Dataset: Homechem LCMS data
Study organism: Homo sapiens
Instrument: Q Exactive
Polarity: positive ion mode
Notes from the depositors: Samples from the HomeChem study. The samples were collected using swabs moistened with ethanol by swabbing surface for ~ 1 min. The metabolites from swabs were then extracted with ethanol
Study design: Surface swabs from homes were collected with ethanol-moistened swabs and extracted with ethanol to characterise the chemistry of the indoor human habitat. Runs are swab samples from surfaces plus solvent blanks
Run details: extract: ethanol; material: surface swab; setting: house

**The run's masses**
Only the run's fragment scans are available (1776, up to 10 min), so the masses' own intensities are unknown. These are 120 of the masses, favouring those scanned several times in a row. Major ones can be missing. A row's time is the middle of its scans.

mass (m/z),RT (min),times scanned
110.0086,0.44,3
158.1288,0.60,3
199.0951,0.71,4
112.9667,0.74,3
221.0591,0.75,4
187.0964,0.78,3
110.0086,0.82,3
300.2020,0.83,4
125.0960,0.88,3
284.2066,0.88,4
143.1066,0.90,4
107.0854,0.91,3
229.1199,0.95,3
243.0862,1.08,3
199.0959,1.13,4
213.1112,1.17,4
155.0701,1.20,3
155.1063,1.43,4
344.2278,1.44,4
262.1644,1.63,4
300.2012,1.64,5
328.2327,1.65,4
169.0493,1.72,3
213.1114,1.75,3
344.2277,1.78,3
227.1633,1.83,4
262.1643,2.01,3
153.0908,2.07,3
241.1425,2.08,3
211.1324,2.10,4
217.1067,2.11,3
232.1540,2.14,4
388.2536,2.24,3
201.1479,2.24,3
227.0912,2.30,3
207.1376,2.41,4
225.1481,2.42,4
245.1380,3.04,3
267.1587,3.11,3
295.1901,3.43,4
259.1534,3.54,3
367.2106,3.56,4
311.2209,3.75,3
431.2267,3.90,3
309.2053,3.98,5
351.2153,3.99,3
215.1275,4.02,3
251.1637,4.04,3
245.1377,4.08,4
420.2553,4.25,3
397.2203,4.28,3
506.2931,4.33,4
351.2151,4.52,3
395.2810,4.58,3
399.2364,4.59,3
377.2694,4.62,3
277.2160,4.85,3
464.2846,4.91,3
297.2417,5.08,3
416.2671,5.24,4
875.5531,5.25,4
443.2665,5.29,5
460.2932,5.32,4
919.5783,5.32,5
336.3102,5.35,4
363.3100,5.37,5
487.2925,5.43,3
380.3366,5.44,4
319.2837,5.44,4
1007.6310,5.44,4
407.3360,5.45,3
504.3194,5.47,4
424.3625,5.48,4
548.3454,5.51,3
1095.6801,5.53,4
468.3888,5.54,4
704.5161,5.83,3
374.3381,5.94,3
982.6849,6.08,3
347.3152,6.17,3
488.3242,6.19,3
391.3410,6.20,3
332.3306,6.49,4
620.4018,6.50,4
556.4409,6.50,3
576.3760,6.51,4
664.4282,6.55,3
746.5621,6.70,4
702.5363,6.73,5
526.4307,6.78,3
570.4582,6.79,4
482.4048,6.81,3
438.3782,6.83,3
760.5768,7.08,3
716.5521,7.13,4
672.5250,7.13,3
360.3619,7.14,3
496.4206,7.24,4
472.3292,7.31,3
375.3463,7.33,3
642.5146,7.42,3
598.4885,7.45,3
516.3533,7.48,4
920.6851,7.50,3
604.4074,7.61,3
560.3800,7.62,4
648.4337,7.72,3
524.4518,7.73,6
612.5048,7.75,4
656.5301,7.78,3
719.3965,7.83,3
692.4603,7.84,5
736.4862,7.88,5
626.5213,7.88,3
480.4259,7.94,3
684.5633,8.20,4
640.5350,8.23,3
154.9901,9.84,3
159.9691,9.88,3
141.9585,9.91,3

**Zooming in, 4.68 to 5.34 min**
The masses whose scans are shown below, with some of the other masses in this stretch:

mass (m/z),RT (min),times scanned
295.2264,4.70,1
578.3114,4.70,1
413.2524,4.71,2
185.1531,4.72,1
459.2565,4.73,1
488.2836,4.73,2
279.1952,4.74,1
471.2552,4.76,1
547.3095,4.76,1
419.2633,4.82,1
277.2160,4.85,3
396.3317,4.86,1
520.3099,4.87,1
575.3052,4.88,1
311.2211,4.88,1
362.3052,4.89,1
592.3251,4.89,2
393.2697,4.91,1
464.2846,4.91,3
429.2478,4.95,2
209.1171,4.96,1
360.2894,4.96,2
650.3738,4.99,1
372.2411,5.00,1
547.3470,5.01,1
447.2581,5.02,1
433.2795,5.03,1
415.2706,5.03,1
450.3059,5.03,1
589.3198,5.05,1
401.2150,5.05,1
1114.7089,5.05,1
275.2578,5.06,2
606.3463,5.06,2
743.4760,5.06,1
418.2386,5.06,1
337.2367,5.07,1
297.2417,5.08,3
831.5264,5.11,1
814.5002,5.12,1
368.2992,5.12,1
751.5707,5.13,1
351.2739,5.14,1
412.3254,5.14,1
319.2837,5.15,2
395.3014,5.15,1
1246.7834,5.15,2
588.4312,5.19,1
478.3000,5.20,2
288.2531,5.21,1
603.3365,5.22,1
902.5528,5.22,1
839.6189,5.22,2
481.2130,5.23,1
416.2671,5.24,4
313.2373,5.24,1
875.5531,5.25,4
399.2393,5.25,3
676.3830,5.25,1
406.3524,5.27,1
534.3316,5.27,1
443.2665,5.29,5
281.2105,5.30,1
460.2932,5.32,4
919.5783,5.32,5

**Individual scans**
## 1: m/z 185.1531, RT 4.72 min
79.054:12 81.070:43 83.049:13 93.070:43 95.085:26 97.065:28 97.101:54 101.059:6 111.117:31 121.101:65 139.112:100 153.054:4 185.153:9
Likely formula C11H20O2 ([M+H]+, ion C11H21O2+). (p = 0.87)

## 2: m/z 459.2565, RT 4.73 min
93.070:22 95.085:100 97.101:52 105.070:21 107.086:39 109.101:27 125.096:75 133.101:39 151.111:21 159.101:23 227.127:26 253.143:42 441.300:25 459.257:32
Fragments: 125.096 C8H13O+, 97.101 C7H13+, 95.085 C7H11+. Ion formula C23H39O9+; adduct and structure open. (p = 0.96)

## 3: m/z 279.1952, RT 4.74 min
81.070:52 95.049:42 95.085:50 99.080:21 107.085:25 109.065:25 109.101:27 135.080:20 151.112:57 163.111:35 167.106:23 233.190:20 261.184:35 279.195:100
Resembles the [M+H-H2O]+ spectrum of FA 18:3;O2 (m/z 293.2111); the precursor differs by -CH2. That gives C17H27O3+. The link is tentative.

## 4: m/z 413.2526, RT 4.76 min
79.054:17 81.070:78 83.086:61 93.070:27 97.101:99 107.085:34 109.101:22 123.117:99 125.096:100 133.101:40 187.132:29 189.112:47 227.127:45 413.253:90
Fragments: 125.096 C8H13O+, 123.117 C9H15+. Tentative composition C22H37O7+. (p = 0.64)

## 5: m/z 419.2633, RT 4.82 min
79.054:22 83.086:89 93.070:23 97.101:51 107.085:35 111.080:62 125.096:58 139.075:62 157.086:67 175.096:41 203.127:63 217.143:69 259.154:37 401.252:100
Tentative composition C21H39O8+. (p = 0.58)

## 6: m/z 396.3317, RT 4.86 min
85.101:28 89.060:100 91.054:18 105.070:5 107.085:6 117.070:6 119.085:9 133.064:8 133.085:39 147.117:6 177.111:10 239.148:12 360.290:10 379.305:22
Likely formula C20H42O6 ([M+NH4]+, ion C20H46NO6+). (p = 0.91). Likely class: Organooxygen compounds.
Chance of each structure for C20H42O6 [M+NH4]+:
- 2-[2-[2-[2-(2-decoxyethoxy)ethoxy]ethoxy]ethoxy]ethanol, CCCCCCCCCCOCCOCCOCCOCCOCCO, p=0.52
- CCCCC(C)CCCCOCCOCCOCCOCCOCCO, p=0.06
- CCCCCCC(C)CCOCCOCCOCCOCCOCCO, p=0.05
- CC(C)CCCCCCCOCCOCCOCCOCCOCCO, p=0.04
- CCCCCC(C)CCCOCCOCCOCCOCCOCCO, p=0.04
- other, p=0.29

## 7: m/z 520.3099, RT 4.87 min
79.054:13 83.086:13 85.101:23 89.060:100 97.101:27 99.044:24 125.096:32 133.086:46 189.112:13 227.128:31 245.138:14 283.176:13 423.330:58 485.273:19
Neutral losses: H2O + NH3 to 485.273. Small ions: 133.086 C6H13O3+, 125.096 C8H13O+, 99.044 C5H7O2+, 97.101 C7H13+, 89.060 C4H9O2+. Often a marker: 133.086 (polyethylene glycol unit), 89.060 (polyethylene glycol unit); isomers are possible.

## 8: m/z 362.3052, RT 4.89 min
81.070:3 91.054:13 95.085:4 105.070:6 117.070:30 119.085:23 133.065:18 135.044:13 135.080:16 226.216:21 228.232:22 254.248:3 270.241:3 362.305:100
Tentative composition C23H40NO2+. (p = 0.77)

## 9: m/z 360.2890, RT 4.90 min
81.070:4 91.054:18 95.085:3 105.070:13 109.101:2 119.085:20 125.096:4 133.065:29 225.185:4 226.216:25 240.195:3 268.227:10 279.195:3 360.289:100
Ion formula C23H38NO2+; adduct and structure open. (p = 0.99) Likely class: Benzene and substituted derivatives.

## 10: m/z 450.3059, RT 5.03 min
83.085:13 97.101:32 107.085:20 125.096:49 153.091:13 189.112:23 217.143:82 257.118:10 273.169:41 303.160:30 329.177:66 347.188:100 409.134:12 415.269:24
Neutral losses: H2O + NH3 to 415.269. Ion formula C22H44NO8+; adduct and structure open. A better scan would help confirm this. (p = 0.95)

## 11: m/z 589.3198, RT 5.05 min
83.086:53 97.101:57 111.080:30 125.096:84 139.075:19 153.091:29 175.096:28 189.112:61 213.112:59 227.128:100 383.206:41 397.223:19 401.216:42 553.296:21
Tentative composition C29H49O12+.

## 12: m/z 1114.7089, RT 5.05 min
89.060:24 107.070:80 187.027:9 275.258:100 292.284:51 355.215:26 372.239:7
Small ions: 107.070 C4H11O3+, 89.060 C4H9O2+. Often a marker: 89.060 (polyethylene glycol unit); isomers are possible.

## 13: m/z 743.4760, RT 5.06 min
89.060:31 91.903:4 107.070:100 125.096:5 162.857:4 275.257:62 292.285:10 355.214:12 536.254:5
Small ions: 107.070 C4H11O3+, 89.060 C4H9O2+. Often a marker: 89.060 (polyethylene glycol unit); isomers are possible.

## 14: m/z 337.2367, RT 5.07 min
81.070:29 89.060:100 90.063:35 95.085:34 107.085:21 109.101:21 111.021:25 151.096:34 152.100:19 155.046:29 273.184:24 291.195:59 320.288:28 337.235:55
Neutral losses: C2H6O to 291.195. Peaks explained: 291.195 C18H27O3+, 151.096 C6H15O4+, 95.085 C7H11+, 81.070 C6H9+. Likely formula C20H32O4 ([M+H]+, ion C20H33O4+). (p = 0.84)

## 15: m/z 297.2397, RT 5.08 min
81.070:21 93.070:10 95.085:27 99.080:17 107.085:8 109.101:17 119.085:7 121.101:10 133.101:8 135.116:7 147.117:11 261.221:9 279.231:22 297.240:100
Likely formula C16H34O3 ([M+Na]+, ion C16H34NaO3+). Another ion of the same compound would help confirm this. (p = 0.71)

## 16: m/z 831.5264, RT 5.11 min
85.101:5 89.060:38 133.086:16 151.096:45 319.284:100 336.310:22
Small ions: 151.096 C6H15O4+, 133.086 C6H13O3+, 89.060 C4H9O2+, 85.101 C6H13+. Often a marker: 133.086 (polyethylene glycol unit), 89.060 (polyethylene glycol unit); isomers are possible.

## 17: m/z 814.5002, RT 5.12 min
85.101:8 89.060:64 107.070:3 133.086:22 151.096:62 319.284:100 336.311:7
Tentatively 2-[2-(2-dodecoxyethoxy)ethoxy]ethyl hydrogen sulfate, CCCCCCCCCCCCOCCOCCOCCOS(=O)(=O)O or a related isomer (C18H38O7S, [2M+NH4]+). Another ion of the same compound would help confirm this. (p = 0.57)

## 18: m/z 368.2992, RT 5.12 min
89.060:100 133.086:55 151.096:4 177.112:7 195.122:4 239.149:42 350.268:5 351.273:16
Neutral losses: NH3 to 351.273. Fragments: 239.149 C10H23O6+, 133.086 C6H13O3+, 89.060 C4H9O2+. Likely 3,6,9,12,15-Pentaoxatricosan-1-ol, CCCCCCCCOCCOCCOCCOCCOCCO (C18H38O6, [M+NH4]+). (p = 0.71).
Chance of each structure for C18H38O6 [M+NH4]+:
- 3,6,9,12,15-Pentaoxatricosan-1-ol, CCCCCCCCOCCOCCOCCOCCOCCO, p=0.71
- other, p=0.29

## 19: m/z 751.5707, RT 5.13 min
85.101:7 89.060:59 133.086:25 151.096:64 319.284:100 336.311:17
Small ions: 151.096 C6H15O4+, 133.086 C6H13O3+, 89.060 C4H9O2+, 85.101 C6H13+. Often a marker: 133.086 (polyethylene glycol unit), 89.060 (polyethylene glycol unit); isomers are possible. Candidate ion formulas, none certain: C44H79O9+ 0.88. If right, neutral C44H78O9, [M+H]+.

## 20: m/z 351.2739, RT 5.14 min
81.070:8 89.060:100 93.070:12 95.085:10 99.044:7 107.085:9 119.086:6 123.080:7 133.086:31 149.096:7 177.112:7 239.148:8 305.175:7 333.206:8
Elutes with scan 18, and together they fit one molecule, C18H38O6, as [M+NH4]+ there and [M+H]+ here. That would make the ion C18H39O6+.

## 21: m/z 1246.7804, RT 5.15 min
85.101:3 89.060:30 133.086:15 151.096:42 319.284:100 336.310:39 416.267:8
Small ions: 151.096 C6H15O4+, 133.086 C6H13O3+, 89.060 C4H9O2+. Often a marker: 89.060 (polyethylene glycol unit); isomers are possible.

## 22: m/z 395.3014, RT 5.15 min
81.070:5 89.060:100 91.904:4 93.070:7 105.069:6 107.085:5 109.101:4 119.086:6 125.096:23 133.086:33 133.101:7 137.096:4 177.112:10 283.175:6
Small ions: 133.101 C10H13+, 133.086 C6H13O3+, 125.096 C8H13O+, 93.070 C7H9+, 89.060 C4H9O2+. Often a marker: 133.086 (polyethylene glycol unit), 89.060 (polyethylene glycol unit); isomers are possible.

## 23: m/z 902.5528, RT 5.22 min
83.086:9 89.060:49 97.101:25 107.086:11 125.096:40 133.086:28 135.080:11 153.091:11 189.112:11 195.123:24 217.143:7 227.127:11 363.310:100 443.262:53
Tentatively CCCCCCCCCCCCOCCOCCOCCOCCOS(=O)(=O)O or a related isomer (C20H42O8S, [2M+NH4]+). (p = 0.69) Likely class: Organic sulfuric acids and derivatives. Another ion of the same compound would help confirm this.

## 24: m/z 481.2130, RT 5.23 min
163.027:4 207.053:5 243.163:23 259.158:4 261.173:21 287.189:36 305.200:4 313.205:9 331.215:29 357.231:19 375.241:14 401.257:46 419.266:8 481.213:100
Neutral losses: SO3 to 401.257.

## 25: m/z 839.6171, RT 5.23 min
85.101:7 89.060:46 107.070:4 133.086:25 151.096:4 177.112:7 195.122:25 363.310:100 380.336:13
Small ions: 133.086 C6H13O3+, 89.060 C4H9O2+, 85.101 C6H13+. Often a marker: 133.086 (polyethylene glycol unit), 89.060 (polyethylene glycol unit); isomers are possible.

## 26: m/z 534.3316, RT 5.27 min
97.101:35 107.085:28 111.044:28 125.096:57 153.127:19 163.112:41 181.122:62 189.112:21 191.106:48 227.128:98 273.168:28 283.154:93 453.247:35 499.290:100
Small ions: 163.112 C11H15O+, 125.096 C8H13O+, 111.044 C6H7O2+, 107.085 C8H11+, 97.101 C7H13+.

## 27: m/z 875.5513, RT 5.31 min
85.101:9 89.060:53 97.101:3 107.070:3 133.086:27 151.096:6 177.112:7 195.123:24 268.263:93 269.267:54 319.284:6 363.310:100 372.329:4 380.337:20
Small ions: 151.096 C6H15O4+, 133.086 C6H13O3+, 89.060 C4H9O2+, 85.101 C6H13+. Often a marker: 133.086 (polyethylene glycol unit), 89.060 (polyethylene glycol unit); isomers are possible.

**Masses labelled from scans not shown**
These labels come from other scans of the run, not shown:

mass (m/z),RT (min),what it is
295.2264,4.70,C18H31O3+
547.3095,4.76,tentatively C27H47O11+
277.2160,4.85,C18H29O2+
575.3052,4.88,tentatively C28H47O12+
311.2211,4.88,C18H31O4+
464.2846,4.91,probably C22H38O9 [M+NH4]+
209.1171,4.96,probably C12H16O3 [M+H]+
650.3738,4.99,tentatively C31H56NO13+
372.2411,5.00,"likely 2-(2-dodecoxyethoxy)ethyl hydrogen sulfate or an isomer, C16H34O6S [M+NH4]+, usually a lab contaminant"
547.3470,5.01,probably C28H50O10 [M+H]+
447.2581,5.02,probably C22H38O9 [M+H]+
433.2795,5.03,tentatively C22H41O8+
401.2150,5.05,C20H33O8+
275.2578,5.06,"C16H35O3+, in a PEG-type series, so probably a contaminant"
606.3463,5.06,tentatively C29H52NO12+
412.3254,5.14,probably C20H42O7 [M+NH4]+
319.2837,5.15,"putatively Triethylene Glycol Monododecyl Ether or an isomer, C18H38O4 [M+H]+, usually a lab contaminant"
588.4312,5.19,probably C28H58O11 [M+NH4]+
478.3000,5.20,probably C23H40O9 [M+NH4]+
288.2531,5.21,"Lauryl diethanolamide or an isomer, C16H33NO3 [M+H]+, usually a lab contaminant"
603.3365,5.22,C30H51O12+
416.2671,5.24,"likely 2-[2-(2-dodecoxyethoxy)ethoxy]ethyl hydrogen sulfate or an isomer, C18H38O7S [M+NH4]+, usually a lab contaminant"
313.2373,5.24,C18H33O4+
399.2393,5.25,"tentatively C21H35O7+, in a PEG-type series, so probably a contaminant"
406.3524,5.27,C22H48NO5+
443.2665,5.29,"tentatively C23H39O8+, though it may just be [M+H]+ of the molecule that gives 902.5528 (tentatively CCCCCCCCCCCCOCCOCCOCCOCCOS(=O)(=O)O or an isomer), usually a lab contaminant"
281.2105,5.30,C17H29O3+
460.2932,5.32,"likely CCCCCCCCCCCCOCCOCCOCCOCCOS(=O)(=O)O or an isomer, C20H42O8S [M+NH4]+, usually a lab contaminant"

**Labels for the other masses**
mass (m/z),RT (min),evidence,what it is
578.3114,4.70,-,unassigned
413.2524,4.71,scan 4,tentatively C22H37O7+
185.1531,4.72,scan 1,probably C11H20O2 [M+H]+
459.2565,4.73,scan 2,C23H39O9+
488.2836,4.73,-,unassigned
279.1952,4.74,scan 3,C17H27O3+
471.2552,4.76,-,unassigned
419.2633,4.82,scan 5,tentatively C21H39O8+
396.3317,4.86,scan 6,probably C20H42O6 [M+NH4]+
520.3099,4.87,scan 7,unassigned
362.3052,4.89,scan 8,tentatively C23H40NO2+
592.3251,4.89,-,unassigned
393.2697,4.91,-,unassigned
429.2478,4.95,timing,probably [M+H-H2O]+ of the molecule that gives 447.2581 (C22H38O9)
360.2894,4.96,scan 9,C23H38NO2+
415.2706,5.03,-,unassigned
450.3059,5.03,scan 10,probably C22H44NO8+
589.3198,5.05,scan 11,tentatively C29H49O12+
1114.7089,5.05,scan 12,unassigned
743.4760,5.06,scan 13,unassigned
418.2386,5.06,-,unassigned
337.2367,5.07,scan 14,probably C20H32O4 [M+H]+
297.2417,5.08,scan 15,probably C16H34O3 [M+Na]+
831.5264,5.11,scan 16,unassigned
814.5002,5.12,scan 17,"tentatively 2-[2-(2-dodecoxyethoxy)ethoxy]ethyl hydrogen sulfate or an isomer, C18H38O7S [2M+NH4]+, usually a lab contaminant"
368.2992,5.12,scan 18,"likely 3,6,9,12,15-Pentaoxatricosan-1-ol, C18H38O6 [M+NH4]+, usually a lab contaminant"
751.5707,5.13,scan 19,unassigned
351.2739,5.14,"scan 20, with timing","probably [M+H]+ of the molecule that gives 368.2992 (likely 3,6,9,12,15-Pentaoxatricosan-1-ol), usually a lab contaminant"
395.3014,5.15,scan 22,unassigned
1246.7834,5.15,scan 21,unassigned
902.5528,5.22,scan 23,"tentatively CCCCCCCCCCCCOCCOCCOCCOCCOS(=O)(=O)O or an isomer, C20H42O8S [2M+NH4]+, usually a lab contaminant"
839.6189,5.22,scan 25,unassigned
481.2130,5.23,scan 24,unassigned
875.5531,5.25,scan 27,unassigned
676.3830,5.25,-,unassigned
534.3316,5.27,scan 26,unassigned
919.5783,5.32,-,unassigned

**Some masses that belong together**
- At 5.02 min, 2 masses probably come from one molecule, C22H38O9: 447.2581 [M+H]+ and 429.2478 [M+H-H2O]+.
- At 5.12 min, 2 masses probably come from one molecule, likely 3,6,9,12,15-Pentaoxatricosan-1-ol (C18H38O6), usually a lab contaminant: 368.2992 [M+NH4]+ and 351.2739 [M+H]+.